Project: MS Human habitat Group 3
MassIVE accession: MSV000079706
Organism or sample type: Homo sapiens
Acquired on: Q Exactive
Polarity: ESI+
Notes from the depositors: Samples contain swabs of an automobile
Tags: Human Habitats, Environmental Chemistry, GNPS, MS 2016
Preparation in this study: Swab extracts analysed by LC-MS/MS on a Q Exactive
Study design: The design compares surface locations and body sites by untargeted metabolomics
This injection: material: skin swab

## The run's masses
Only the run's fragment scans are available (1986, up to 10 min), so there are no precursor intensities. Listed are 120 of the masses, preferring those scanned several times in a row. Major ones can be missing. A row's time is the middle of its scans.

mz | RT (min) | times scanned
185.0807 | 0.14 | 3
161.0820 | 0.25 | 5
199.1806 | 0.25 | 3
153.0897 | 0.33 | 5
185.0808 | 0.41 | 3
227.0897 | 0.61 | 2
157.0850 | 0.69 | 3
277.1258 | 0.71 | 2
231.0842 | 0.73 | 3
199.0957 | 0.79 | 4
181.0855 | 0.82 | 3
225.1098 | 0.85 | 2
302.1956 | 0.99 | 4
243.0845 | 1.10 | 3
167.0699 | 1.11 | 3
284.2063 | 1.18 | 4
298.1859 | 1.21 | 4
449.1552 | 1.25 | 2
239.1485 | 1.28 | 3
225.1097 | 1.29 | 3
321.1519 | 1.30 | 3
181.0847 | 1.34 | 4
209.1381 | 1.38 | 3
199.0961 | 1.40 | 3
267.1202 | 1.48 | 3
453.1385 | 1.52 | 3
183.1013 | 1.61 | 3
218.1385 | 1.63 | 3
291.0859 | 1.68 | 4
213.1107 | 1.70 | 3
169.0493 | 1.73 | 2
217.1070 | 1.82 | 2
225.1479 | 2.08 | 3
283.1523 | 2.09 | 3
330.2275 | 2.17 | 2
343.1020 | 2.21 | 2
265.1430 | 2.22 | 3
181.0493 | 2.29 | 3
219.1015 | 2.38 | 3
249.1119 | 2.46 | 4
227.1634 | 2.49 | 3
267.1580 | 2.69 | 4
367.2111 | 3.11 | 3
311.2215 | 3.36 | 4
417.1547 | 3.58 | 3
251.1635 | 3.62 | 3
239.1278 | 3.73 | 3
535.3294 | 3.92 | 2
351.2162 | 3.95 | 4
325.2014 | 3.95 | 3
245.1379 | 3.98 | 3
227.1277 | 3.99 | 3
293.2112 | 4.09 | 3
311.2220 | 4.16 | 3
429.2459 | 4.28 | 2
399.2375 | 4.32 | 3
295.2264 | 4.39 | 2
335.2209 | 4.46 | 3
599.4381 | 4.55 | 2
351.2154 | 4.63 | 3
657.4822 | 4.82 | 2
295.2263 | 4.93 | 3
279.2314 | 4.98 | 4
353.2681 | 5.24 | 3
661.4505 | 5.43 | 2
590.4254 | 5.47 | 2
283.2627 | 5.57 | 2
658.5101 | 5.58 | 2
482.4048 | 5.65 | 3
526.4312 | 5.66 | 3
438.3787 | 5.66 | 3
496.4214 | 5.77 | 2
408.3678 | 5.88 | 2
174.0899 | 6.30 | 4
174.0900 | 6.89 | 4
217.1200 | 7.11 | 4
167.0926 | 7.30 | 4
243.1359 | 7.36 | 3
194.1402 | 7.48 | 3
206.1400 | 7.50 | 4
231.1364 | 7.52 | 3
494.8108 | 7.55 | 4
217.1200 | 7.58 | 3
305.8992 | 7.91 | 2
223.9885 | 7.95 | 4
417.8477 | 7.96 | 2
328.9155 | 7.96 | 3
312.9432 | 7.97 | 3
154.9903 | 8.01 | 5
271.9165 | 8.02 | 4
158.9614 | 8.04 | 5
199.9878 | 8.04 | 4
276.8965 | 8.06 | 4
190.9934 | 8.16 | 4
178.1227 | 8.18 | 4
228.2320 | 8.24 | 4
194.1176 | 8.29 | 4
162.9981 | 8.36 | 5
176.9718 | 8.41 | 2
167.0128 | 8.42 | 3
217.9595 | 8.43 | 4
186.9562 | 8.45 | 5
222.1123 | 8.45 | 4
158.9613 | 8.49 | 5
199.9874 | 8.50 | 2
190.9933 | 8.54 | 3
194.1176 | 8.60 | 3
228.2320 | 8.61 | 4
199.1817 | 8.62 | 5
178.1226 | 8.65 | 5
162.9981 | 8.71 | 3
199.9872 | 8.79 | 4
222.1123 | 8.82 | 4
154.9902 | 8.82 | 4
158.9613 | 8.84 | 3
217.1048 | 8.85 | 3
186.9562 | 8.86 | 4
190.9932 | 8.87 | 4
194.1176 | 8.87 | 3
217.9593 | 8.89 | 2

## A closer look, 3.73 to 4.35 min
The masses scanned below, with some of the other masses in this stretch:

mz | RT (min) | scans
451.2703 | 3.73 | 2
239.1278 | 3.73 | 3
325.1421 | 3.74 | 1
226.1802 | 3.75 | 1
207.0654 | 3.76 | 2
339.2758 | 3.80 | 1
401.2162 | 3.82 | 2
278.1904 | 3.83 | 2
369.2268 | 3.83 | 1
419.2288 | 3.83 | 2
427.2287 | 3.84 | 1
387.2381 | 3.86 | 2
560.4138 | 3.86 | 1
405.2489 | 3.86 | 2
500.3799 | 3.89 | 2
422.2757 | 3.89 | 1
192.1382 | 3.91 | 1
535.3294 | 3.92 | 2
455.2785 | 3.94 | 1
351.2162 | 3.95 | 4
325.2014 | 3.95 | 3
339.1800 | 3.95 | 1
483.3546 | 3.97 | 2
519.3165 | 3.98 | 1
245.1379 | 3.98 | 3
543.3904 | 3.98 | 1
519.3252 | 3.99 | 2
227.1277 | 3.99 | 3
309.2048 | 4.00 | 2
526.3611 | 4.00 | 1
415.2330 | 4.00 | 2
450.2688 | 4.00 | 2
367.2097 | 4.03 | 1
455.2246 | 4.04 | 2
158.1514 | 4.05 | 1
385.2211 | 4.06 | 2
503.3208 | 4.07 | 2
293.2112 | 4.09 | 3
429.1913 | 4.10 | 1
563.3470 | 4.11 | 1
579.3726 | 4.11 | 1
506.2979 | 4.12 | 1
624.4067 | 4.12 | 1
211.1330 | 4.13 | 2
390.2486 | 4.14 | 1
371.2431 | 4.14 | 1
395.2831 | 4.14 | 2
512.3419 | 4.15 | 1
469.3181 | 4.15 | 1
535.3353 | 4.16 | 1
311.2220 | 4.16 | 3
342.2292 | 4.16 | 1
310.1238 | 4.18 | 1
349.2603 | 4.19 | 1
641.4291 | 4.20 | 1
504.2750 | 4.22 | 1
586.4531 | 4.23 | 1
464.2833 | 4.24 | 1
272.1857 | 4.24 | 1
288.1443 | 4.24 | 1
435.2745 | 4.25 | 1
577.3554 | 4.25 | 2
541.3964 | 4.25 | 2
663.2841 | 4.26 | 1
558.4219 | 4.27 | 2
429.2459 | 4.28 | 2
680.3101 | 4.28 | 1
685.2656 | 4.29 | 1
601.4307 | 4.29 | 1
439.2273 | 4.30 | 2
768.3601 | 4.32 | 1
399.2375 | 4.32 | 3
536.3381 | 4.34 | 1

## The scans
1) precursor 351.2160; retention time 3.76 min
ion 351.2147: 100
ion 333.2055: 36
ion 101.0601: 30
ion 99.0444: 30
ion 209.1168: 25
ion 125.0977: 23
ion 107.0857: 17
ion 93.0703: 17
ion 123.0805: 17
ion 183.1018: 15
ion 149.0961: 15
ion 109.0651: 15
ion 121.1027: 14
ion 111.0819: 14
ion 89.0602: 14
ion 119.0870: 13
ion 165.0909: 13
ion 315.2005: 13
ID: Composition C20H31O5+; not identified further.

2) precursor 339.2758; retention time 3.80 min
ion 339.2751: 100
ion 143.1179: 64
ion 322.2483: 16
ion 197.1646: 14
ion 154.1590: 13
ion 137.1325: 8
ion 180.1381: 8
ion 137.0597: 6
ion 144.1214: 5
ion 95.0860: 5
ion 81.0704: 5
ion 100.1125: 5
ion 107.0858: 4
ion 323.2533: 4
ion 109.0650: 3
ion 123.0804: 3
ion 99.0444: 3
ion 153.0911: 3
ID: Likely formula C18H34N4O2 ([M+H]+, ion C18H35N4O2+).
Possible structures for C18H34N4O2 [M+H]+ (probability): CC1(C)CC(N=C=O)CC(C)(CNC(=O)NCCCCCCN)C1 (in silico) (20%); none of these (80%)

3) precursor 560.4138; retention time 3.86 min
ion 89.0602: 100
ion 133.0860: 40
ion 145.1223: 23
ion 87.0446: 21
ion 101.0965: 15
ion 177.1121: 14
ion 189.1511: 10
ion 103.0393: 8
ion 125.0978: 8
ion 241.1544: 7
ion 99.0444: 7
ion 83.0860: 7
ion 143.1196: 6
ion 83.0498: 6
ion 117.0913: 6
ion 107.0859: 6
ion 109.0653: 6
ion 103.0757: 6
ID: Low-mass fragments fit 145.1223 C8H17O2+, 103.0393 C4H7O3+, 101.0965 C6H13O+, 89.0602 C4H9O2+, 87.0446 C4H7O2+. Formula candidates: C30H58NO8+, score 0.50.

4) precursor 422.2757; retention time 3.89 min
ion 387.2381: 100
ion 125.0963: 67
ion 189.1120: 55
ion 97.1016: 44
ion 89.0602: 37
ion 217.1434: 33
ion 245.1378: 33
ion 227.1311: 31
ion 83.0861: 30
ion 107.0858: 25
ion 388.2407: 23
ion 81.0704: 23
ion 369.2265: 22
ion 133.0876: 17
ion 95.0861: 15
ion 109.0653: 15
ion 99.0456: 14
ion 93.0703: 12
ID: Composition C20H40NO8+; not identified further. Likely class: Fatty Acyls.

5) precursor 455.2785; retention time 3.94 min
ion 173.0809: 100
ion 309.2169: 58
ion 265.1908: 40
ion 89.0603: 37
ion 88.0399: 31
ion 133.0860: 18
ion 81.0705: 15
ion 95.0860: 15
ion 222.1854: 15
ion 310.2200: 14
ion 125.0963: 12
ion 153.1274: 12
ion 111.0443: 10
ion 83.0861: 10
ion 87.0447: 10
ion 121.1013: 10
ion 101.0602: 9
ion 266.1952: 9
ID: Low-mass fragments fit 125.0963 C8H13O+, 95.0860 C7H11+, 89.0603 C4H9O2+, 88.0399 C3H6NO2+, 81.0705 C6H9+.

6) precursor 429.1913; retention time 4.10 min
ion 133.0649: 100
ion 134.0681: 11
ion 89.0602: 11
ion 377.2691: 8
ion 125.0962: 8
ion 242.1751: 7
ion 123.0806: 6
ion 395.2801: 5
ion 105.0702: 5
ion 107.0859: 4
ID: Ion formula probably C24H29O7+. A better scan would help confirm this.

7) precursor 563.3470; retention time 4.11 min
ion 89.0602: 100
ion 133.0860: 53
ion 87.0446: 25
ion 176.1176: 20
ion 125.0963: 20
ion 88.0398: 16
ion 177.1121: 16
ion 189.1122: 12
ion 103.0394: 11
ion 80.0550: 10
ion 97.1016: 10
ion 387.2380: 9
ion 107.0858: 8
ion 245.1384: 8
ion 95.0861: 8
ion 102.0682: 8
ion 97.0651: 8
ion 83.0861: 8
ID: Low-mass fragments fit 125.0963 C8H13O+, 103.0394 C4H7O3+, 89.0602 C4H9O2+, 88.0398 C3H6NO2+, 87.0446 C4H7O2+.

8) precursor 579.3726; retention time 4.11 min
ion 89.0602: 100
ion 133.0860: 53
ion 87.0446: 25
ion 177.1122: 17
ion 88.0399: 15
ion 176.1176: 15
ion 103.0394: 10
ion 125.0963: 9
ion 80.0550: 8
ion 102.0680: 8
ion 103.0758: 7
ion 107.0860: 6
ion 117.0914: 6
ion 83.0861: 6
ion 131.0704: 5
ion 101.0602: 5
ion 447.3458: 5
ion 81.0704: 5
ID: Low-mass fragments fit 125.0963 C8H13O+, 103.0394 C4H7O3+, 89.0602 C4H9O2+, 88.0399 C3H6NO2+, 87.0446 C4H7O2+.

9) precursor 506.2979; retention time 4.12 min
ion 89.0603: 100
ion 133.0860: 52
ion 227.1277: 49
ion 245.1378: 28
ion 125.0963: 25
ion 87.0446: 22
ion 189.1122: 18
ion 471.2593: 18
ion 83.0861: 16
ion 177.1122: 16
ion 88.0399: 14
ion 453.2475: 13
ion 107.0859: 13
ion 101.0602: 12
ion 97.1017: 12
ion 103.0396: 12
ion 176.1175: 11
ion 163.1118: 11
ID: Ion formula probably C24H44NO10+. A better scan would help confirm this.

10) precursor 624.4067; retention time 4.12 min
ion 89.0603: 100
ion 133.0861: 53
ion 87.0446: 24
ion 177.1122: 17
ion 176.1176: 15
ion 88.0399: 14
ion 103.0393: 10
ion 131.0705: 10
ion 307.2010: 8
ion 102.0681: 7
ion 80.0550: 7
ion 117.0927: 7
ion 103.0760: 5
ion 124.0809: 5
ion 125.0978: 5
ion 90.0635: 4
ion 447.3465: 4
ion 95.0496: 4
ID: Low-mass fragments fit 131.0705 C6H11O3+, 103.0393 C4H7O3+, 89.0603 C4H9O2+, 88.0399 C3H6NO2+, 87.0446 C4H7O2+.

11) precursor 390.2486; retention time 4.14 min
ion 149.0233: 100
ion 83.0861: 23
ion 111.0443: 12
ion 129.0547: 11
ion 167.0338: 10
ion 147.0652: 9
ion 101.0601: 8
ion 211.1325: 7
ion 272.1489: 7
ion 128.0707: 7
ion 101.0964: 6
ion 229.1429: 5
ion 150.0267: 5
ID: Low-mass fragments fit 129.0547 C6H9O3+, 128.0707 C6H10NO2+, 111.0443 C6H7O2+, 101.0601 C5H9O2+, 83.0861 C6H11+.

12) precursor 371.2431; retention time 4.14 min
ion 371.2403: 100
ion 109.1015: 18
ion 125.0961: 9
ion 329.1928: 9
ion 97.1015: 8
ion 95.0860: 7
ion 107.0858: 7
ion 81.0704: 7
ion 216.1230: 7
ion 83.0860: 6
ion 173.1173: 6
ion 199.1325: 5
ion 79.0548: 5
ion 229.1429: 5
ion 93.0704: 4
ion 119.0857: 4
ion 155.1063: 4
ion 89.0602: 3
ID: Low-mass fragments fit 125.0961 C8H13O+, 109.1015 C8H13+, 107.0858 C8H11+, 97.1015 C7H13+, 95.0860 C7H11+.

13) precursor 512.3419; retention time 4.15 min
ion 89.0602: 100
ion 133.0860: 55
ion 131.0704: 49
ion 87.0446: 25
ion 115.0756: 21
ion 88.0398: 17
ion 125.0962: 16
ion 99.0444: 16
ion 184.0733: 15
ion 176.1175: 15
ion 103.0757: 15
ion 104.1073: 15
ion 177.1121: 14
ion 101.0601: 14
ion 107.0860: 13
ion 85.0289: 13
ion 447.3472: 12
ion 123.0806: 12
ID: Low-mass fragments fit 131.0704 C6H11O3+, 115.0756 C6H11O2+, 89.0602 C4H9O2+, 88.0398 C3H6NO2+, 87.0446 C4H7O2+. Formula candidates: C24H50NO10+, score 0.59.

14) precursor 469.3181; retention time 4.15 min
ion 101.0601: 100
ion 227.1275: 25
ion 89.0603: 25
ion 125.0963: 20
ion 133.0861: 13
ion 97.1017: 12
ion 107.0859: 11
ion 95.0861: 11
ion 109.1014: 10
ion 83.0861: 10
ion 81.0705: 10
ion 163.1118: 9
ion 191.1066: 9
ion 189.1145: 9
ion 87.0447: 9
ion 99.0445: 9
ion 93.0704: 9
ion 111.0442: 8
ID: Low-mass fragments fit 125.0963 C8H13O+, 107.0859 C8H11+, 101.0601 C5H9O2+, 97.1017 C7H13+, 89.0603 C4H9O2+.

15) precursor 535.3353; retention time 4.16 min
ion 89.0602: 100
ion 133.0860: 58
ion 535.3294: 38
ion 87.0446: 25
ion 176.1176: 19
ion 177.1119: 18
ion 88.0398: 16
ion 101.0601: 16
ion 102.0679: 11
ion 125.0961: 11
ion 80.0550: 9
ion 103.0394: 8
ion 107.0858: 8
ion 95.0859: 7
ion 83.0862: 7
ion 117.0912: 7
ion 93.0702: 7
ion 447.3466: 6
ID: Low-mass fragments fit 125.0961 C8H13O+, 101.0601 C5H9O2+, 89.0602 C4H9O2+, 88.0398 C3H6NO2+, 87.0446 C4H7O2+.

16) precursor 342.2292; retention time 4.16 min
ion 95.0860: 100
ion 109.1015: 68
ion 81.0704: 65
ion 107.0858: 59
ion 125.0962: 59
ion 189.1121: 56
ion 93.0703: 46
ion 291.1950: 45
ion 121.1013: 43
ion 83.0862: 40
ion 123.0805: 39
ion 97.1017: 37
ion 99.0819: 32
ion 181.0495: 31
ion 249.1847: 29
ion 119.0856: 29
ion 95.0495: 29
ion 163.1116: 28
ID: Ion formula probably C18H32NO5+.

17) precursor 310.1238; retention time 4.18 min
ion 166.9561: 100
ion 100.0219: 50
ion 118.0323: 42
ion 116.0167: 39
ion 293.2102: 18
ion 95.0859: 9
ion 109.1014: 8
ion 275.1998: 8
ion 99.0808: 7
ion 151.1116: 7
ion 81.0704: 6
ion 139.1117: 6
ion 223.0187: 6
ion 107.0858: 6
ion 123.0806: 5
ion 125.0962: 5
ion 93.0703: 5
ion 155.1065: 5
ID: Low-mass fragments fit 109.1014 C8H13+, 107.0858 C8H11+, 99.0808 C6H11O+, 95.0859 C7H11+, 81.0704 C6H9+.

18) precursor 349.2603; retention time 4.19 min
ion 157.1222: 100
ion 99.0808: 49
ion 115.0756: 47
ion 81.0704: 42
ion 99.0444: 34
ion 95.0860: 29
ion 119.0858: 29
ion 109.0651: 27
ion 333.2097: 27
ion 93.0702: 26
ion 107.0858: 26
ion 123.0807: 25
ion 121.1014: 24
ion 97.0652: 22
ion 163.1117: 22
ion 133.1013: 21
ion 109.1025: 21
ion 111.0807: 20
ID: Low-mass fragments fit 115.0756 C6H11O2+, 99.0808 C6H11O+, 99.0444 C5H7O2+, 95.0860 C7H11+, 81.0704 C6H9+.

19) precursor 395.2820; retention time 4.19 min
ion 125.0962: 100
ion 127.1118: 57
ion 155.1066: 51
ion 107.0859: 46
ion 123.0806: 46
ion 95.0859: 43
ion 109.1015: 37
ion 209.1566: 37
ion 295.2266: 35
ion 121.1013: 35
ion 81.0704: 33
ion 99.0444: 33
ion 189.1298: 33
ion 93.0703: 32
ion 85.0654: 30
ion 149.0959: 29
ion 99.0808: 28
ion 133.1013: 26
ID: Low-mass fragments fit 127.1118 C8H15O+, 125.0962 C8H13O+, 123.0806 C8H11O+, 107.0859 C8H11+, 95.0859 C7H11+. Formula candidates: C20H43O5S+, score 0.19; C22H40N2O2P+, score 0.09.

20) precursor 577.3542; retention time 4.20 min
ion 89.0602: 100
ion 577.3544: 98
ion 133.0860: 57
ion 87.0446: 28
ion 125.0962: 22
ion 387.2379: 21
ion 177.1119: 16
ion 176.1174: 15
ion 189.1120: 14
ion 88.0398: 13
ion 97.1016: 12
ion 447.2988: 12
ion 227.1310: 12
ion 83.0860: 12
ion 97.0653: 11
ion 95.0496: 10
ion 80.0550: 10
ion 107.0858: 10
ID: Composition C40H46N2Na+; not identified further. Another ion of the same compound would help confirm this. Much of the strong signal is not assigned to this ion.

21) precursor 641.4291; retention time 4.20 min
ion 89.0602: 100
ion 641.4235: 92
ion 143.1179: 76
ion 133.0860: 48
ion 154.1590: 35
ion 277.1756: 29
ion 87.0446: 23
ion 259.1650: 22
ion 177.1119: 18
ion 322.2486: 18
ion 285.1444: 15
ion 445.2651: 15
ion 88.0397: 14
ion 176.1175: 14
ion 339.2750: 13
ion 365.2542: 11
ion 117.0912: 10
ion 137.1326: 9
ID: Low-mass fragments fit 154.1590 C10H20N+, 117.0912 C6H13O2+, 89.0602 C4H9O2+, 88.0397 C3H6NO2+, 87.0446 C4H7O2+.

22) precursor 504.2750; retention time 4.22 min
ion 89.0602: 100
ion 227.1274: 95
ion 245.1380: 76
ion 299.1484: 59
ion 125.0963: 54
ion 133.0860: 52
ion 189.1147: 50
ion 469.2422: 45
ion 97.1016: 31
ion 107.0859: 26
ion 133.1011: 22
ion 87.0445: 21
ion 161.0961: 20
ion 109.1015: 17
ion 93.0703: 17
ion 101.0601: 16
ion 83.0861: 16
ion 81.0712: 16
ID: Low-mass fragments fit 125.0963 C8H13O+, 107.0859 C8H11+, 97.1016 C7H13+, 89.0602 C4H9O2+, 87.0445 C4H7O2+.

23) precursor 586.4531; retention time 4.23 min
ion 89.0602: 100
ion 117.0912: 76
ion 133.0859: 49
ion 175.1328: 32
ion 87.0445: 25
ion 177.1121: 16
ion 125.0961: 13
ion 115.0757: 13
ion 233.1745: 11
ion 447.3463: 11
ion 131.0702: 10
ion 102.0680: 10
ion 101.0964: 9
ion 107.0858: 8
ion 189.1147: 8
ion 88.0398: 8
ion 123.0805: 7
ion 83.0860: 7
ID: Likely formula C29H60O10 ([M+NH4]+, ion C29H64NO10+). Likely class: Organooxygen compounds.

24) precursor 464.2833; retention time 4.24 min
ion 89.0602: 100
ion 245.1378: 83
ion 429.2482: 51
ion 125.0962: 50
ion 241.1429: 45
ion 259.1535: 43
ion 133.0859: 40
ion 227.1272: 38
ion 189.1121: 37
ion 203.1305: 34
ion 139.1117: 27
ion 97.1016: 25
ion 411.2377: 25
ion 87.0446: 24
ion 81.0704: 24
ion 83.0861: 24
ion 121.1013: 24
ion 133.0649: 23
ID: Precursor loses H2O + NH3 to 429.2482. Ion formula probably C22H42NO9+. A better scan would help confirm this.

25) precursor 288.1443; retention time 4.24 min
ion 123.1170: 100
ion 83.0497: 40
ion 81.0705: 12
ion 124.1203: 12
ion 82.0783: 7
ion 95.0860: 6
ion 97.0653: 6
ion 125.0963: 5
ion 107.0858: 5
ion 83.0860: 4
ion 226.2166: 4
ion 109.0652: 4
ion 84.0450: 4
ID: Ion formula probably C13H22NO6+.

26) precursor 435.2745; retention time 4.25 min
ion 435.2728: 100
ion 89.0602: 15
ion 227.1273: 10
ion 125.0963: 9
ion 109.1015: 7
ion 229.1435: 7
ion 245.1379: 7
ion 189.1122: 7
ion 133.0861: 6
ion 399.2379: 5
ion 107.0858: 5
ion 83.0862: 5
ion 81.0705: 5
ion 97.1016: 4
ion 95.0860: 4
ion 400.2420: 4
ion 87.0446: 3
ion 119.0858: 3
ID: The ion is best explained as C25H39O6+.

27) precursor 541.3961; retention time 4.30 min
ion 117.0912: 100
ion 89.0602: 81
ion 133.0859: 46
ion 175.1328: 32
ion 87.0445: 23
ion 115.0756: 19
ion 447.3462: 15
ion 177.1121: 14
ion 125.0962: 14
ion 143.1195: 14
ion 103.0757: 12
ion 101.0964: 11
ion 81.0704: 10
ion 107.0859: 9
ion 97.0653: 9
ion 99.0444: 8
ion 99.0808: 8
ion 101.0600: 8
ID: [M+H]+ of C27H56O10; a weak lead is PPG (9), CC(O)COC(C)COC(C)COC(C)COC(C)COC(C)COC(C)COC(C)COC(C)CO or something close to it.
Possible structures for C27H56O10 [M+H]+ (probability): PPG (9), CC(O)COC(C)COC(C)COC(C)COC(C)COC(C)COC(C)COC(C)COC(C)CO (32%); none of these (68%)

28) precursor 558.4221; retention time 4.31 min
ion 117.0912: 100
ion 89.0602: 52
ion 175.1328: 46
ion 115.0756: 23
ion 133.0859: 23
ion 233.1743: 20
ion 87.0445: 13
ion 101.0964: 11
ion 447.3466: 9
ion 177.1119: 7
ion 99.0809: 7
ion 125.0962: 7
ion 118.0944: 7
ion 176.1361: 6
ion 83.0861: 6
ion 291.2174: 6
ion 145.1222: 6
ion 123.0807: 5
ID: Appears at about the same time as scan 27, and together they fit one molecule, C27H56O10, as [M+H]+ there and [M+NH4]+ here. Likely PPG (9), CC(O)COC(C)COC(C)COC(C)COC(C)COC(C)COC(C)COC(C)COC(C)CO (C27H56O10, [M+NH4]+). A better scan would help confirm this.
Possible structures for C27H56O10 [M+NH4]+ (probability): PPG (9), CC(O)COC(C)COC(C)COC(C)COC(C)COC(C)COC(C)COC(C)COC(C)CO (72%); none of these (28%)

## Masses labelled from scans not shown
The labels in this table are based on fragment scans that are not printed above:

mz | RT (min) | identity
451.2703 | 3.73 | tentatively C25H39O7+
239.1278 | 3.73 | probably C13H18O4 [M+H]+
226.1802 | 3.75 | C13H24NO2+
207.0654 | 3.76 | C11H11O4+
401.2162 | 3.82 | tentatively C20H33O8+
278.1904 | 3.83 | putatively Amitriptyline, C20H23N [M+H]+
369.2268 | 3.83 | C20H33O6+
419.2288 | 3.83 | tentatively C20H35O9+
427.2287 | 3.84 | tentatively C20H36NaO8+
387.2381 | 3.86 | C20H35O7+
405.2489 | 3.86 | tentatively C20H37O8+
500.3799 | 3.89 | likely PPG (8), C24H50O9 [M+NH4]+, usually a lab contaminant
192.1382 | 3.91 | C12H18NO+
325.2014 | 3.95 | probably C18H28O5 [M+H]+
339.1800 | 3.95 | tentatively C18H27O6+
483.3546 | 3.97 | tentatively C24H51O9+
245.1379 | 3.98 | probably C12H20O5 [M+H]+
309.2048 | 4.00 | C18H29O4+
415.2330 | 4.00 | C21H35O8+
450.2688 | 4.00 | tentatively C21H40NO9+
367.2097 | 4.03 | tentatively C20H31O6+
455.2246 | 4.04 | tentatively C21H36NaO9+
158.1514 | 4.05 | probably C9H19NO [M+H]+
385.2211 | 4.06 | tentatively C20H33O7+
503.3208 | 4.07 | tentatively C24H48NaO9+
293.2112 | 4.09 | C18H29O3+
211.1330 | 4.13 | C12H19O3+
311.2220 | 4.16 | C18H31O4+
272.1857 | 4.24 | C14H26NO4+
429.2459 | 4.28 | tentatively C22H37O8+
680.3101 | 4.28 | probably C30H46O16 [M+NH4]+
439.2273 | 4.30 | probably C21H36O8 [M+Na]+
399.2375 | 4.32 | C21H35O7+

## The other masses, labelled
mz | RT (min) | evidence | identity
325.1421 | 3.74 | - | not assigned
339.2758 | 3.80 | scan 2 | probably C18H34N4O2 [M+H]+
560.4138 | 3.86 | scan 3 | not assigned
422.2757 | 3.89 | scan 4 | C20H40NO8+
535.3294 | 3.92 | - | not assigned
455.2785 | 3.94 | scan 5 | not assigned
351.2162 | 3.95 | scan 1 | C20H31O5+
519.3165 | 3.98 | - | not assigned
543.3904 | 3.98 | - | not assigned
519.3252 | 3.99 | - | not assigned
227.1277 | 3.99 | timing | probably [M+H-H2O]+ of the molecule that gives 245.1379 (C12H20O5)
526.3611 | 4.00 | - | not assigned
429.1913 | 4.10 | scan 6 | tentatively C24H29O7+
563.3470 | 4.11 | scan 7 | not assigned
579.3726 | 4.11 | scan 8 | not assigned
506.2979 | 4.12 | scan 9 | tentatively C24H44NO10+
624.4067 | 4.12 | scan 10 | not assigned
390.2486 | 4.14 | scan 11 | not assigned
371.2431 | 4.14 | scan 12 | not assigned
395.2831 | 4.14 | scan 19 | not assigned
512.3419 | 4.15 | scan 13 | not assigned
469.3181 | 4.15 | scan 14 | not assigned
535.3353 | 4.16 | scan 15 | not assigned
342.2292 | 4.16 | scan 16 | tentatively C18H32NO5+
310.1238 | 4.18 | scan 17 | not assigned
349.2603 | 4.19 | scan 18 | not assigned
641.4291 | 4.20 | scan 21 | not assigned
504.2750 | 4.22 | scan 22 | not assigned
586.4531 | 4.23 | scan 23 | probably C29H60O10 [M+NH4]+
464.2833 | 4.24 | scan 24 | tentatively C22H42NO9+
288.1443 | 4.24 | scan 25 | tentatively C13H22NO6+
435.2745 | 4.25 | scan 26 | C25H39O6+
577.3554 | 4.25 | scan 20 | probably C40H46N2Na+ (the spectrum may be mixed)
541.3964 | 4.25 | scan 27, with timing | probably [M+H]+ of the molecule that gives 558.4219 (likely PPG (9)), usually a lab contaminant
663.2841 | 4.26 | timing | probably [M+H]+ of the molecule that gives 680.3101 (C30H46O16)
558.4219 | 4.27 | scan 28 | likely PPG (9), C27H56O10 [M+NH4]+, usually a lab contaminant
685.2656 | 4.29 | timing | probably [M+Na]+ of the molecule that gives 680.3101 (C30H46O16)
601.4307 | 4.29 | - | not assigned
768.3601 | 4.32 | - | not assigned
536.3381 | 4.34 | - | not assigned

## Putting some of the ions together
- At 3.98 min, 2 masses probably come from one molecule, C12H20O5: 245.1379 [M+H]+ and 227.1277 [M+H-H2O]+.
- At 4.27 min, 2 masses probably come from one molecule, likely PPG (9) (C27H56O10), usually a lab contaminant: 558.4219 [M+NH4]+ and 541.3964 [M+H]+.
- At 4.28 min, 3 masses probably come from one molecule, C30H46O16: 680.3101 [M+NH4]+, 663.2841 [M+H]+ and 685.2656 [M+Na]+.